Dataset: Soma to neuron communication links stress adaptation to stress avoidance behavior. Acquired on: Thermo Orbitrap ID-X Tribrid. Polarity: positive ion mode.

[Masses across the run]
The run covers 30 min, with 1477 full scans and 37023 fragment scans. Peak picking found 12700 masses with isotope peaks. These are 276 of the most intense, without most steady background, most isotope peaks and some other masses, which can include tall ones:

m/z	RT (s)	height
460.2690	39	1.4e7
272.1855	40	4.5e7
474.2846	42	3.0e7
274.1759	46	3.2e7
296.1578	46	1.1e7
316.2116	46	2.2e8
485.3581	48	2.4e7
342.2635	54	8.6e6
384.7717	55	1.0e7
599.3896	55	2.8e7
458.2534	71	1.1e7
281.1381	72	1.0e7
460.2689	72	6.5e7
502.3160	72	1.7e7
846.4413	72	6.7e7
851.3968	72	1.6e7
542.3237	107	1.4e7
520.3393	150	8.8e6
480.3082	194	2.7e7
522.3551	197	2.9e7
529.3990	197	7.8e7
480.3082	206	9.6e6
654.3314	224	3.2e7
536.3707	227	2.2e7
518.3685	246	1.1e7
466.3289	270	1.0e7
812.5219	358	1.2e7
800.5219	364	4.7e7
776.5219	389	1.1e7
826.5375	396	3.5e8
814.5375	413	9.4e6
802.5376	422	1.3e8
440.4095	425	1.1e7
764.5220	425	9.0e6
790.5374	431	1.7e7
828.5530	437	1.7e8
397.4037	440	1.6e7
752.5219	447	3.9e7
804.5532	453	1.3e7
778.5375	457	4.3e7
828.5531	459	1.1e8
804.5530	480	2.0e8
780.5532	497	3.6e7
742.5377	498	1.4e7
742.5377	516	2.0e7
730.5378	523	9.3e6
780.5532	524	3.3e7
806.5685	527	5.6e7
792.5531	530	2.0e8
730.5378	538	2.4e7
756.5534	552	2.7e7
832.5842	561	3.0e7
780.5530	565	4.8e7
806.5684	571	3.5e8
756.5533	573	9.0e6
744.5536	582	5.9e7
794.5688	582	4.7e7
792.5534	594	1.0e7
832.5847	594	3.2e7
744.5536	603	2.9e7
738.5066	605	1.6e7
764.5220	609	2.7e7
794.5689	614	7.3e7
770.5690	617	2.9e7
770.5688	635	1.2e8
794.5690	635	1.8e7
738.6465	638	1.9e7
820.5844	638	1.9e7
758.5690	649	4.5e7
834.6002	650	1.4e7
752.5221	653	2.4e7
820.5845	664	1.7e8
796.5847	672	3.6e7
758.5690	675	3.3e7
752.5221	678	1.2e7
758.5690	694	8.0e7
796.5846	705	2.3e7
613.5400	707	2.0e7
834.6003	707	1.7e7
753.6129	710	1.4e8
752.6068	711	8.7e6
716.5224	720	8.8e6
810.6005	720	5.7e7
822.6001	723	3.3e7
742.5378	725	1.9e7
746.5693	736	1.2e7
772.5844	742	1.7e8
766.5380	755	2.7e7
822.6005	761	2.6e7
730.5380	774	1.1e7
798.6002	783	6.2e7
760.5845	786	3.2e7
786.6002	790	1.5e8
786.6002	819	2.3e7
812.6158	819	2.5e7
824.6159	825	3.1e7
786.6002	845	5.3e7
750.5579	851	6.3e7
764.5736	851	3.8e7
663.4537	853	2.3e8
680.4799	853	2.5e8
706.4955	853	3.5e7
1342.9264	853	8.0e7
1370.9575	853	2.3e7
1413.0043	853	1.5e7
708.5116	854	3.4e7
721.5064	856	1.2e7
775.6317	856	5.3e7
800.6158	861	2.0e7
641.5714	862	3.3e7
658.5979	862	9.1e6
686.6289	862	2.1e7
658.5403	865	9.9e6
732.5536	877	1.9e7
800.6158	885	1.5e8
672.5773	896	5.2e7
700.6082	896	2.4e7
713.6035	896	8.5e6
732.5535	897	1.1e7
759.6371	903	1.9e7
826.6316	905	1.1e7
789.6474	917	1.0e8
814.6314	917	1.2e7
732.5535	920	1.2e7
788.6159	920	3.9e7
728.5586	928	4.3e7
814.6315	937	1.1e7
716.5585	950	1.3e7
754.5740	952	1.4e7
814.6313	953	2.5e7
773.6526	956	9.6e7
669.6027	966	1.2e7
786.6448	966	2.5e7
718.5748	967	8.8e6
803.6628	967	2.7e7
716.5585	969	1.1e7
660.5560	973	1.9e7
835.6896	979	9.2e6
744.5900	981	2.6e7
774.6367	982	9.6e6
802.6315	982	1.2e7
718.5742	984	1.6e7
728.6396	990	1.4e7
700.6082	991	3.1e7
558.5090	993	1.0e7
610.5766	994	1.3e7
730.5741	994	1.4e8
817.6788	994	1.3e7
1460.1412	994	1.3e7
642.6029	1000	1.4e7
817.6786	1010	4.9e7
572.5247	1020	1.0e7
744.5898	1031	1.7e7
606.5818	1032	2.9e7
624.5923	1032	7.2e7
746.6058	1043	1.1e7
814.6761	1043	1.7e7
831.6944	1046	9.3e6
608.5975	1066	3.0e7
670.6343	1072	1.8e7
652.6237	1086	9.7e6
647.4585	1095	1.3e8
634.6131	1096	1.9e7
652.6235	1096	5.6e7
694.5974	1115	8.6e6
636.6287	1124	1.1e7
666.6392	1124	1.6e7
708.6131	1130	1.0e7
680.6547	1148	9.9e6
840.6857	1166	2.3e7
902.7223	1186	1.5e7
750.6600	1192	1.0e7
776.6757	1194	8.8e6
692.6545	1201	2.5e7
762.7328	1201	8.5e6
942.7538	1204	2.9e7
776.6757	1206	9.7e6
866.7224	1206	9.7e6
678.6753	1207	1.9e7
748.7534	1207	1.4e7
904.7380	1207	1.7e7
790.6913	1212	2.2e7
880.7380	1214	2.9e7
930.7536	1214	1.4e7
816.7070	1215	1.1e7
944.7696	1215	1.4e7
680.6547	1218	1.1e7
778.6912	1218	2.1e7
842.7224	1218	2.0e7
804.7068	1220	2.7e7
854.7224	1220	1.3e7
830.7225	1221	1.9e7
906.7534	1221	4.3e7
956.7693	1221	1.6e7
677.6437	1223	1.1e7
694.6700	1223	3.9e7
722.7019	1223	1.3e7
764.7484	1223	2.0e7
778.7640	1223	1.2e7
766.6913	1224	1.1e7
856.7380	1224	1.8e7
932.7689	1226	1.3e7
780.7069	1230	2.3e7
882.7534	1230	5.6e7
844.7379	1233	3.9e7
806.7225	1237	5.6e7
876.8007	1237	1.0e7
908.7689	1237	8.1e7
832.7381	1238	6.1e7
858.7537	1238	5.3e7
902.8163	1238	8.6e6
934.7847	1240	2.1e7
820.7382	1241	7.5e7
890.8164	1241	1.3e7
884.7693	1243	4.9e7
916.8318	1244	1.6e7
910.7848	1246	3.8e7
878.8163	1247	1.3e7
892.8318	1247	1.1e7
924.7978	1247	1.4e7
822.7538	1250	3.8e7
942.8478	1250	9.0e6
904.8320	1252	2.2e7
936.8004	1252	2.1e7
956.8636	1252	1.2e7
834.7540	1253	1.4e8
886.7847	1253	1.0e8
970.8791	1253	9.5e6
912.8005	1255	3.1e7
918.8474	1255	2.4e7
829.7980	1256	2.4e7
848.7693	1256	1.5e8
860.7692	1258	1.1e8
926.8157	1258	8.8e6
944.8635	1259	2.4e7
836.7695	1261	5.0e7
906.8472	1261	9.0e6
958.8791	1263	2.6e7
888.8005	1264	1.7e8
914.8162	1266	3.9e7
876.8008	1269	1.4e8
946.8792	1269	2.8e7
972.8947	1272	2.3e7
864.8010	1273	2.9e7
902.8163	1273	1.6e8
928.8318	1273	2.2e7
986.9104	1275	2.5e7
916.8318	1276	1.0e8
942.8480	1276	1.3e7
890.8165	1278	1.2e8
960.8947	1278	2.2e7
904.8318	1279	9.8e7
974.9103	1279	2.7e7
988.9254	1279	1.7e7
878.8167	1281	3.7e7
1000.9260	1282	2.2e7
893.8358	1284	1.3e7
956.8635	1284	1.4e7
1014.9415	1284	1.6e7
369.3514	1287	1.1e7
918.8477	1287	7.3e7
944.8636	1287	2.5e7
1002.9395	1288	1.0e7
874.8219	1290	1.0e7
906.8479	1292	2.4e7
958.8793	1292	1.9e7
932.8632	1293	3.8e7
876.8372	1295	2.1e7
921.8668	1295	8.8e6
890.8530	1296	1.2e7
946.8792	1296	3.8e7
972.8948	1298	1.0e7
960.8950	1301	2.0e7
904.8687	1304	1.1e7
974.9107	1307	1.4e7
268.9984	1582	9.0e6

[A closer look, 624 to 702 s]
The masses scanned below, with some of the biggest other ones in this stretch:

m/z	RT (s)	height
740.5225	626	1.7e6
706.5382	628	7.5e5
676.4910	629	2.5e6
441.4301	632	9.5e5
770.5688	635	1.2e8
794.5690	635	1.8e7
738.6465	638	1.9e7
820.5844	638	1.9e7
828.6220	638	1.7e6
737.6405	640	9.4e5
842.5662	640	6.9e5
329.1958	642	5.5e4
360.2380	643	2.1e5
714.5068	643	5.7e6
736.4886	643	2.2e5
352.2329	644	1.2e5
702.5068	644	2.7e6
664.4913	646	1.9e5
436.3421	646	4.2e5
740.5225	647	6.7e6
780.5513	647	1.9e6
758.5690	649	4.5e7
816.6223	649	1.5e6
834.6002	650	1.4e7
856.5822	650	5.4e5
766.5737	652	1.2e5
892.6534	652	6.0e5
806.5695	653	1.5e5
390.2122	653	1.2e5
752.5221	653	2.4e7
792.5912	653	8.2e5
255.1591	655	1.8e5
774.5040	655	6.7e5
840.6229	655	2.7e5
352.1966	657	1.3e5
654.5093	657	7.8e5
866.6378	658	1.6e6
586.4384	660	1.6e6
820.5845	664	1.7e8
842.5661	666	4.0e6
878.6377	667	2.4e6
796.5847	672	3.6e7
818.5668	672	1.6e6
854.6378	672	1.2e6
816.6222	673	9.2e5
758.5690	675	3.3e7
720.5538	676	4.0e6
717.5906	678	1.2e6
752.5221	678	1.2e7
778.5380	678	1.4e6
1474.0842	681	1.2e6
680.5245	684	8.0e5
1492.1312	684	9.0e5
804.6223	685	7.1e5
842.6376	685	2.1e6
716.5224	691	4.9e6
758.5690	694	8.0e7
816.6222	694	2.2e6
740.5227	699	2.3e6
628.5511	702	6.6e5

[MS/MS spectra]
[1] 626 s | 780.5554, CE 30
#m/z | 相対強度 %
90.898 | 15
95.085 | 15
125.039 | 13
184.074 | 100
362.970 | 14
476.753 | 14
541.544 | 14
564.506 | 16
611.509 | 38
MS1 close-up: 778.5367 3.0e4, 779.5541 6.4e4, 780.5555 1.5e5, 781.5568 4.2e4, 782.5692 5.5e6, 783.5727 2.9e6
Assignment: [M+H]+ of PC 36:5, C44H78NO8P (rule-based lipid annotation).
Assigned peaks:
  m/z 95.085 C7H11+
  m/z 184.074 C5H15NO4P+

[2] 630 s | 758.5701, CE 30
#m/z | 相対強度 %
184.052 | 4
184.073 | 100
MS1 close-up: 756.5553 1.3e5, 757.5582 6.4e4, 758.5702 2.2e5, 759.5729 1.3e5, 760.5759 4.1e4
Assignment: phosphatidylcholine; PC 34:2; C42H80NO8P; [M+H]+.
Assigned peaks:
  m/z 184.073 C5H15NO4P+

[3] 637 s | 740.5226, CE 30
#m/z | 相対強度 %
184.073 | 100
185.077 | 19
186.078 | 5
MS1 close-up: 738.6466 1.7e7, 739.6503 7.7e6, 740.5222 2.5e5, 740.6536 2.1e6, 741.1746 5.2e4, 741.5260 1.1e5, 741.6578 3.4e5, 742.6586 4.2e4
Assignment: C41H75NO8P+; most likely C41H74NO8P as [M+H]+. No structure assigned. Estimated probability 0.93. Likely class: Glycerophospholipids.
Assigned peaks:
  m/z 184.073 C5H15NO4P+

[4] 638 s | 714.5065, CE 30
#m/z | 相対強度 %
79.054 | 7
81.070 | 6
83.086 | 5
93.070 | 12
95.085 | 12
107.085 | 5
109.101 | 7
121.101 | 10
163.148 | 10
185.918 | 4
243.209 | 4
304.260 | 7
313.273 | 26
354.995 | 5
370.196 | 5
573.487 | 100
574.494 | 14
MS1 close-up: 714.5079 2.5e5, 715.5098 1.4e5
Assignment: PE 34:3, C39H72NO8P, [M+H]+; phosphatidylethanolamine by its class-specific fragments.
Assigned peaks:
  m/z 79.054 C6H7+
  m/z 81.070 C6H9+
  m/z 83.086 C6H11+
  m/z 93.070 C7H9+
  m/z 95.085 C7H11+
  m/z 107.085 C8H11+
  m/z 109.101 C8H13+
  m/z 121.101 C9H13+
  m/z 163.148 C12H19+
  m/z 313.273 C19H37O3+
  m/z 573.487 C37H65O4+
  m/z 574.494 C33H69NO4P+

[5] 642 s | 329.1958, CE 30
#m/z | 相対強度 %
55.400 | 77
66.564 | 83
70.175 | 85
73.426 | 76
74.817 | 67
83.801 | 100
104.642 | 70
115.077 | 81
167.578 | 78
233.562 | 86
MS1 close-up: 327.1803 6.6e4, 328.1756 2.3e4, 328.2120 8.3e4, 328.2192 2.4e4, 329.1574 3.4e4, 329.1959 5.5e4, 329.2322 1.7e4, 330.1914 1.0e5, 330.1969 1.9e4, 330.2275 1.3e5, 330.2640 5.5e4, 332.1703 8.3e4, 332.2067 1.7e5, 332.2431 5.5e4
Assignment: Best ion formula, uncertain: C17H29O6+. Another ion of the same compound would help confirm this. Some main peaks are unassigned, so the spectrum may be mixed.

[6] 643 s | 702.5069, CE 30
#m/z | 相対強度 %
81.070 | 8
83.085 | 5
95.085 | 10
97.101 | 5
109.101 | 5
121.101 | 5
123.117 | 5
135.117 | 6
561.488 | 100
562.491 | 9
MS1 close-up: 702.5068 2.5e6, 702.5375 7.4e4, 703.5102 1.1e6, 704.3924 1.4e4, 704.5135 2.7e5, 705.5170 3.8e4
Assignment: Level 3: PE 33:2 | C38H72NO8P | [M+H]+.
Assigned peaks:
  m/z 81.070 C6H9+
  m/z 83.085 C6H11+
  m/z 95.085 C7H11+
  m/z 97.101 C7H13+
  m/z 109.101 C8H13+
  m/z 121.101 C9H13+
  m/z 123.117 C9H15+
  m/z 135.117 C10H15+
  m/z 561.488 C36H65O4+

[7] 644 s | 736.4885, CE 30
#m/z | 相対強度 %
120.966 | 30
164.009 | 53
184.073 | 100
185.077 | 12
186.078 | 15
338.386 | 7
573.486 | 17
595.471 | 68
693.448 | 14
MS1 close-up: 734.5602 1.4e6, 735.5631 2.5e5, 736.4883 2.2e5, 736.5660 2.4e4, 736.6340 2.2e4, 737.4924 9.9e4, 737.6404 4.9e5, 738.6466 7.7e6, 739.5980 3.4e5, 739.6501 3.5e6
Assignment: Elutes with scan 4, and together they fit one molecule, C39H72NO8P, as [M+H]+ there and [M+Na]+ here. That would make the ion C39H72NNaO8P+.
Assigned peaks:
  m/z 164.009 C2H8NNaO4P+
  m/z 595.471 C35H66NO4P+•

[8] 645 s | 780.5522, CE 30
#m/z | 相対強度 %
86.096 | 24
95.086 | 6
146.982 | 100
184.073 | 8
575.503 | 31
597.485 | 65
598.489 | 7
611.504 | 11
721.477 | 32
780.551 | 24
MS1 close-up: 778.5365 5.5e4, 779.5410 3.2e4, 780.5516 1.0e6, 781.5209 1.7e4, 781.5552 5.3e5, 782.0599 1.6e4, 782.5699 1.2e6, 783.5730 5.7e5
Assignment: C42H80NNaO8P+; most likely C42H80NO8P as [M+Na]+. No structure assigned. Estimated probability 0.97. Likely class: Glycerophospholipids.
Assigned peaks:
  m/z 86.096 C5H12N+
  m/z 95.086 C7H11+
  m/z 146.982 C2H5NaO4P+
  m/z 575.503 C37H67O4+
  m/z 611.504 C40H67O4+
  m/z 721.477 C39H71NaO8P+
  m/z 780.551 C42H80NNaO8P+ precursor

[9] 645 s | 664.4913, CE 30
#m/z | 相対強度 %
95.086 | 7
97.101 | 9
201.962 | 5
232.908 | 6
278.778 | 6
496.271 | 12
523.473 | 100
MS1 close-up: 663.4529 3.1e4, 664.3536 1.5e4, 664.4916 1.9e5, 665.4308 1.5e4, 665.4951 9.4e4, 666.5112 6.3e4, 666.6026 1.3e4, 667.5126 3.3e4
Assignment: PE 30:0, C35H70NO8P, [M+H]+; phosphatidylethanolamine by its class-specific fragments.
Assigned peaks:
  m/z 95.086 C7H11+
  m/z 97.101 C7H13+

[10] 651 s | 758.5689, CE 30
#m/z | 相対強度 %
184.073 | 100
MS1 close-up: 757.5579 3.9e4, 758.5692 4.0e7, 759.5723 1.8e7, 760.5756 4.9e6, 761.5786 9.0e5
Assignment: [M+H]+ of PC 34:2, C42H80NO8P. Estimated probability 0.99.
Assigned peaks:
  m/z 184.073 C5H15NO4P+

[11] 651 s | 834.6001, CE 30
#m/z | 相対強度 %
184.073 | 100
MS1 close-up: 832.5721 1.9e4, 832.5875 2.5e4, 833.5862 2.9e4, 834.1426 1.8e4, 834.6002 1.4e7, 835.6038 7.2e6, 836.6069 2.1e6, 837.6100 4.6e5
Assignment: [M+H]+ of PC 40:6, C48H84NO8P. Estimated probability 0.98.
Assigned peaks:
  m/z 184.073 C5H15NO4P+

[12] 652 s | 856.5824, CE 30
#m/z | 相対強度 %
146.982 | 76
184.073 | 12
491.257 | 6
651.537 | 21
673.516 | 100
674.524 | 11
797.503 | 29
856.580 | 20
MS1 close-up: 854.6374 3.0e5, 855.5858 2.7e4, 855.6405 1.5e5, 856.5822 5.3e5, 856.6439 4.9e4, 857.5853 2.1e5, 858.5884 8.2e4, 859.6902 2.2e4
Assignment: C48H84NNaO8P+; most likely C48H84NO8P as [M+Na]+. No structure assigned. Estimated probability 0.94. Likely class: Glycerophospholipids.
Assigned peaks:
  m/z 146.982 C2H5NaO4P+
  m/z 651.537 C46H69NO+•
  m/z 856.580 C48H84NNaO8P+ precursor

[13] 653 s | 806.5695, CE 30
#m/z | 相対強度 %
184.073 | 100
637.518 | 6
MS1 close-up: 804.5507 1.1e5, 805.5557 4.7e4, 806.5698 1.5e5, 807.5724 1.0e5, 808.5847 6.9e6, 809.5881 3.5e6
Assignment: C46H81NO8P+; most likely C46H80NO8P as [M+H]+. No structure assigned. Estimated probability 0.88. Likely class: Glycerophospholipids. This scan alone may not settle the call.
Assigned peaks:
  m/z 184.073 C5H15NO4P+
  m/z 637.518 C42H69O4+

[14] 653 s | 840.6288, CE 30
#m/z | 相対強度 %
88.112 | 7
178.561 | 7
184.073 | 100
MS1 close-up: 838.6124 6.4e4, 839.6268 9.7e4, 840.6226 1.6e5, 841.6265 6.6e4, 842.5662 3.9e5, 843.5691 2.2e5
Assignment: Best ion formula, uncertain: C47H88N2O8P+.

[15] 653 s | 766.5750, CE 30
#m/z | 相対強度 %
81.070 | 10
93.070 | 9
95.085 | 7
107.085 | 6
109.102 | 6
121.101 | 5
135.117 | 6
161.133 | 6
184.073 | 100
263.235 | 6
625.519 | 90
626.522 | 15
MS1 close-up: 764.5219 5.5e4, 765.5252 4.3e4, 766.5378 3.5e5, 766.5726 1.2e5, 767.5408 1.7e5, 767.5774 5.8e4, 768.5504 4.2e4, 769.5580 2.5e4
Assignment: Best ion formula, uncertain: C44H81NO7P+. Estimated probability 0.79. Likely class: Glycerophospholipids. The spectrum may be mixed.
Assigned peaks:
  m/z 81.070 C6H9+
  m/z 93.070 C7H9+
  m/z 95.085 C7H11+
  m/z 107.085 C8H11+
  m/z 109.102 C8H13+
  m/z 121.101 C9H13+
  m/z 135.117 C10H15+
  m/z 161.133 C12H17+
  m/z 184.073 C5H15NO4P+
  m/z 625.519 C41H69O4+

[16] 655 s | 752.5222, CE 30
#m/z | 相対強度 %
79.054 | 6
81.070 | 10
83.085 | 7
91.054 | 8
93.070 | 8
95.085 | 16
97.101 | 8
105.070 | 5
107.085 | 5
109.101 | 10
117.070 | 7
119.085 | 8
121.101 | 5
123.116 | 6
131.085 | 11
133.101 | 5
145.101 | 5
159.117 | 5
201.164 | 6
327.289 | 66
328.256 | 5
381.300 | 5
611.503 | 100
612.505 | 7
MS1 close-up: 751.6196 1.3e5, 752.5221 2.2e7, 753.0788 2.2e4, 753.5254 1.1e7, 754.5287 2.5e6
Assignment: Lipid: PE 37:5 (C42H74NO8P, [M+H]+).
Assigned peaks:
  m/z 79.054 C6H7+
  m/z 81.070 C6H9+
  m/z 83.085 C6H11+
  m/z 91.054 C7H7+
  m/z 93.070 C7H9+
  m/z 95.085 C7H11+
  m/z 97.101 C7H13+
  m/z 105.070 C8H9+
  m/z 107.085 C8H11+
  m/z 109.101 C8H13+
  m/z 117.070 C9H9+
  m/z 119.085 C9H11+
  m/z 121.101 C9H13+
  m/z 123.116 C9H15+
  m/z 131.085 C10H11+
  m/z 133.101 C10H13+
  m/z 145.101 C11H13+
  m/z 159.117 C12H15+
  m/z 201.164 C15H21+
  m/z 327.289 C20H39O3+
  m/z 381.300 C23H41O4+
  m/z 611.503 C40H67O4+

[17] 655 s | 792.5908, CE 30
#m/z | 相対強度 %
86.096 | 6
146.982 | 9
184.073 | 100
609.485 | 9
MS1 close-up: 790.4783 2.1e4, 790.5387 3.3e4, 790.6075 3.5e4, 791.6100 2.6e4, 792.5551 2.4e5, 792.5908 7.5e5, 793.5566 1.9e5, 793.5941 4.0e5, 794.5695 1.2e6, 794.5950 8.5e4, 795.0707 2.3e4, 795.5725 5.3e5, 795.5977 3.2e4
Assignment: [M+H]+ of PC O-38:6, C46H82NO7P. Estimated probability 0.92.
Assigned peaks:
  m/z 86.096 C5H12N+
  m/z 184.073 C5H15NO4P+
  m/z 609.485 C33H70O7P+

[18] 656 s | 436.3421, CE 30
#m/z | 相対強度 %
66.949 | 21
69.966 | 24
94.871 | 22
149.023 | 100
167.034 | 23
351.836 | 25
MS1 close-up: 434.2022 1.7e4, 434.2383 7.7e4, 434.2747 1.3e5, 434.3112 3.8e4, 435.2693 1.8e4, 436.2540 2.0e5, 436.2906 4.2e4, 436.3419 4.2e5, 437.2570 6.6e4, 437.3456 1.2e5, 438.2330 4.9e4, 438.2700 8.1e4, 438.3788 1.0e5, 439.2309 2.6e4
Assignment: Best ion formula, uncertain: C26H46NO4+. Estimated probability 0.78.
Assigned peaks:
  m/z 149.023 C8H5O3+
  m/z 167.034 C8H7O4+
Ranked candidates for C26H42O4 [M+NH4]+:
  Dinonyl phthalate, CCCCCCCCCOC(=O)c1ccccc1C(=O)OCCCCCCCCC 11%
  bis(2-ethylheptyl) benzene-1,2-dicarboxylate, CCCCCC(CC)COC(=O)c1ccccc1C(=O)OCC(CC)CCCCC 6%
  Octyl decyl phthalate, CCCCCCCCCCOC(=O)c1ccccc1C(=O)OCCCCCCCC 4%
  2-octadecoxycarbonylbenzoic acid, CCCCCCCCCCCCCCCCCCOC(=O)c1ccccc1C(=O)O 4%
  other 75%

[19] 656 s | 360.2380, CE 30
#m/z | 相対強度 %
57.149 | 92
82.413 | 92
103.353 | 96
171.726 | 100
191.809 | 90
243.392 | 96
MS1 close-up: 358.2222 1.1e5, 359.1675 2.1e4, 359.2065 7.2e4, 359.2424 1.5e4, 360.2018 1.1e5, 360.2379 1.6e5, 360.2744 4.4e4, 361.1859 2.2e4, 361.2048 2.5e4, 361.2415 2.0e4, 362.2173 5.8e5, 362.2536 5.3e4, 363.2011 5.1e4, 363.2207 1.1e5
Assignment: Best ion formula, uncertain: C18H34NO6+. Another ion of the same compound would help confirm this. Some main peaks are unassigned, so the spectrum may be mixed.

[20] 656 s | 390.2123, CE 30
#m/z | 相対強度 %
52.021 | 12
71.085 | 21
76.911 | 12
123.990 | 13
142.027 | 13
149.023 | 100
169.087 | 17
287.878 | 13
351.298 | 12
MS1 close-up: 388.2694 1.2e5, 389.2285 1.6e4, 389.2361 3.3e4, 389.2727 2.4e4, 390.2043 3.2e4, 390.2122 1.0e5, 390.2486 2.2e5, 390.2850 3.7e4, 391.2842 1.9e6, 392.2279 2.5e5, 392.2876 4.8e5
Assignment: Best ion formula, uncertain: C18H32NO8+. This scan alone may not settle the call. Estimated probability 0.78. The spectrum may be mixed.
Assigned peaks:
  m/z 71.085 C5H11+
  m/z 149.023 C8H5O3+
  m/z 169.087 C9H13O3+

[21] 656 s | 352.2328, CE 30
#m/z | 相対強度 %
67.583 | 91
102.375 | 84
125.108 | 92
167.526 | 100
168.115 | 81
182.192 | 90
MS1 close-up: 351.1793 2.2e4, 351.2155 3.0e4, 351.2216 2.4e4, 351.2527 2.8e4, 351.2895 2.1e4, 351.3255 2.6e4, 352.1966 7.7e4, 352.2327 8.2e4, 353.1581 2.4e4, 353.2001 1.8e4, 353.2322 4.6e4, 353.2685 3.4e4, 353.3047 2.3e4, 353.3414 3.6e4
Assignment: Best ion formula, uncertain: C16H34NO7+. Another ion of the same compound would help confirm this. Some main peaks are unassigned, so the spectrum may be mixed.

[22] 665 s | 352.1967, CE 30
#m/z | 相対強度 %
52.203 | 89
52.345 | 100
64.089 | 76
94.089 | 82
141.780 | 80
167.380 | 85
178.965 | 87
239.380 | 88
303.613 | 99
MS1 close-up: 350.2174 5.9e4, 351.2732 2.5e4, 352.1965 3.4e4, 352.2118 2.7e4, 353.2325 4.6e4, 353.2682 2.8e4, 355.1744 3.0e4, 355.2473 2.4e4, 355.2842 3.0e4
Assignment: Best ion formula, uncertain: C15H30NO8+. Another ion of the same compound would help confirm this. Some main peaks are unassigned, so the spectrum may be mixed.

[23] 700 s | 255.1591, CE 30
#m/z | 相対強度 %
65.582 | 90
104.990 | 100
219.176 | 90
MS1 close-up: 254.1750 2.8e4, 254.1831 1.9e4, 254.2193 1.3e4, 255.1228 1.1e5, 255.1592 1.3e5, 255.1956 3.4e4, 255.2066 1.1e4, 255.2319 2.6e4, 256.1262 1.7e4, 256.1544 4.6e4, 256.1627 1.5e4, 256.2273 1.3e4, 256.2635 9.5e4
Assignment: Best ion formula, uncertain: C14H23O4+. This scan alone may not settle the call. Some main peaks are unassigned, so the spectrum may be mixed. The spectrum may be mixed.

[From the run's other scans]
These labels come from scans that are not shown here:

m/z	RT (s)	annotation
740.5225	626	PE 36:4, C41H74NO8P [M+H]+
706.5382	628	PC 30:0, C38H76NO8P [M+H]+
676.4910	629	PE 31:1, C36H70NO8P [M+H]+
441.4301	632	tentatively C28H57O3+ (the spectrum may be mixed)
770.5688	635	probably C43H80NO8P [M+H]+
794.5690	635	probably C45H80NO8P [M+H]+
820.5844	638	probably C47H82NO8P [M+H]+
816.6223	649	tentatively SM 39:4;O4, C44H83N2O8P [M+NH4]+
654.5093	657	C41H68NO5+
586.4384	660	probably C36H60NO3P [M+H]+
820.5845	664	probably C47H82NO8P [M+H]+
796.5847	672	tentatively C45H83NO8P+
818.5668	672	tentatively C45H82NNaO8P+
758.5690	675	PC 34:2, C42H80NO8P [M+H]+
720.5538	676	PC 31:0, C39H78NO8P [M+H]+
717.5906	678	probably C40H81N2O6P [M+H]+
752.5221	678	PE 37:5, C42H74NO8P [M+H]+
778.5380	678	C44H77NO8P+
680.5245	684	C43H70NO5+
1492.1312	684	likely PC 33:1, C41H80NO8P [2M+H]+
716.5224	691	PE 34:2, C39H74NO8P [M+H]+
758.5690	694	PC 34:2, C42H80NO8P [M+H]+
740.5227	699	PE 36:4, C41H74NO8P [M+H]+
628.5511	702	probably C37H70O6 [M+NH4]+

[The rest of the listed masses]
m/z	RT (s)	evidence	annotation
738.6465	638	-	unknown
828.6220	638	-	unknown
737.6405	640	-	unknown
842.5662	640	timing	probably [M+Na]+ of the molecule that gives 820.5844 (C47H82NO8P)
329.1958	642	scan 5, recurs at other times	tentatively C17H29O6+ (the spectrum may be mixed) (perhaps background, or a peak's tail)
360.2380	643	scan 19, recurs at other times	tentatively C18H34NO6+ (the spectrum may be mixed) (perhaps background, or a peak's tail)
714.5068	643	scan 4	PE 34:3, C39H72NO8P [M+H]+
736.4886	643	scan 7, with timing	probably [M+Na]+ of the molecule that gives 714.5068 (PE 34:3)
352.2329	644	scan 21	tentatively C16H34NO7+ (the spectrum may be mixed)
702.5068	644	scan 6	PE 33:2, C38H72NO8P [M+H]+
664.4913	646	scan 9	PE 30:0, C35H70NO8P [M+H]+
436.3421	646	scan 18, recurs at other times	tentatively C26H46NO4+ (perhaps background, or a peak's tail)
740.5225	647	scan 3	probably C41H74NO8P [M+H]+
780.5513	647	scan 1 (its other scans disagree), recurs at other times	PC 36:5, C44H78NO8P [M+H]+ (perhaps background, or a peak's tail)
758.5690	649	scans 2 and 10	PC 34:2, C42H80NO8P [M+H]+
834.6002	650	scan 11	PC 40:6, C48H84NO8P [M+H]+
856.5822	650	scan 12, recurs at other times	probably C48H84NO8P [M+Na]+ (perhaps background, or a peak's tail)
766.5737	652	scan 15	tentatively C44H81NO7P+ (the spectrum may be mixed)
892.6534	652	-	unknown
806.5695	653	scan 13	probably C46H80NO8P [M+H]+
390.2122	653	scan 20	tentatively C18H32NO8+ (the spectrum may be mixed)
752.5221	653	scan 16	PE 37:5, C42H74NO8P [M+H]+
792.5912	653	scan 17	PC O-38:6, C46H82NO7P [M+H]+
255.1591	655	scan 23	tentatively C14H23O4+ (the spectrum may be mixed)
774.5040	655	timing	probably [M+Na]+ of the molecule that gives 752.5221 (PE 37:5)
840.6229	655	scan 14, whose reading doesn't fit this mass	unknown
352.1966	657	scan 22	tentatively C15H30NO8+ (the spectrum may be mixed)
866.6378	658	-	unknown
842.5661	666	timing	probably [M+Na]+ of the molecule that gives 820.5845 (C47H82NO8P)
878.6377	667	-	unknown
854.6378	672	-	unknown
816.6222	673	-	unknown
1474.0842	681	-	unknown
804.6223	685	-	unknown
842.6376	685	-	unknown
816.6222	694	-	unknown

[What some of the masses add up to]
- At 638 s, 2 masses probably come from one molecule, C47H82NO8P: 820.5844 [M+H]+ and 842.5662 [M+Na]+.
- At 643 s, 2 masses probably come from one molecule, PE 34:3 (C39H72NO8P): 714.5068 [M+H]+ and 736.4886 [M+Na]+.
- At 653 s, 2 masses probably come from one molecule, PE 37:5 (C42H74NO8P): 752.5221 [M+H]+ and 774.5040 [M+Na]+.
- At 664 s, 2 masses probably come from one molecule, C47H82NO8P: 820.5845 [M+H]+ and 842.5661 [M+Na]+.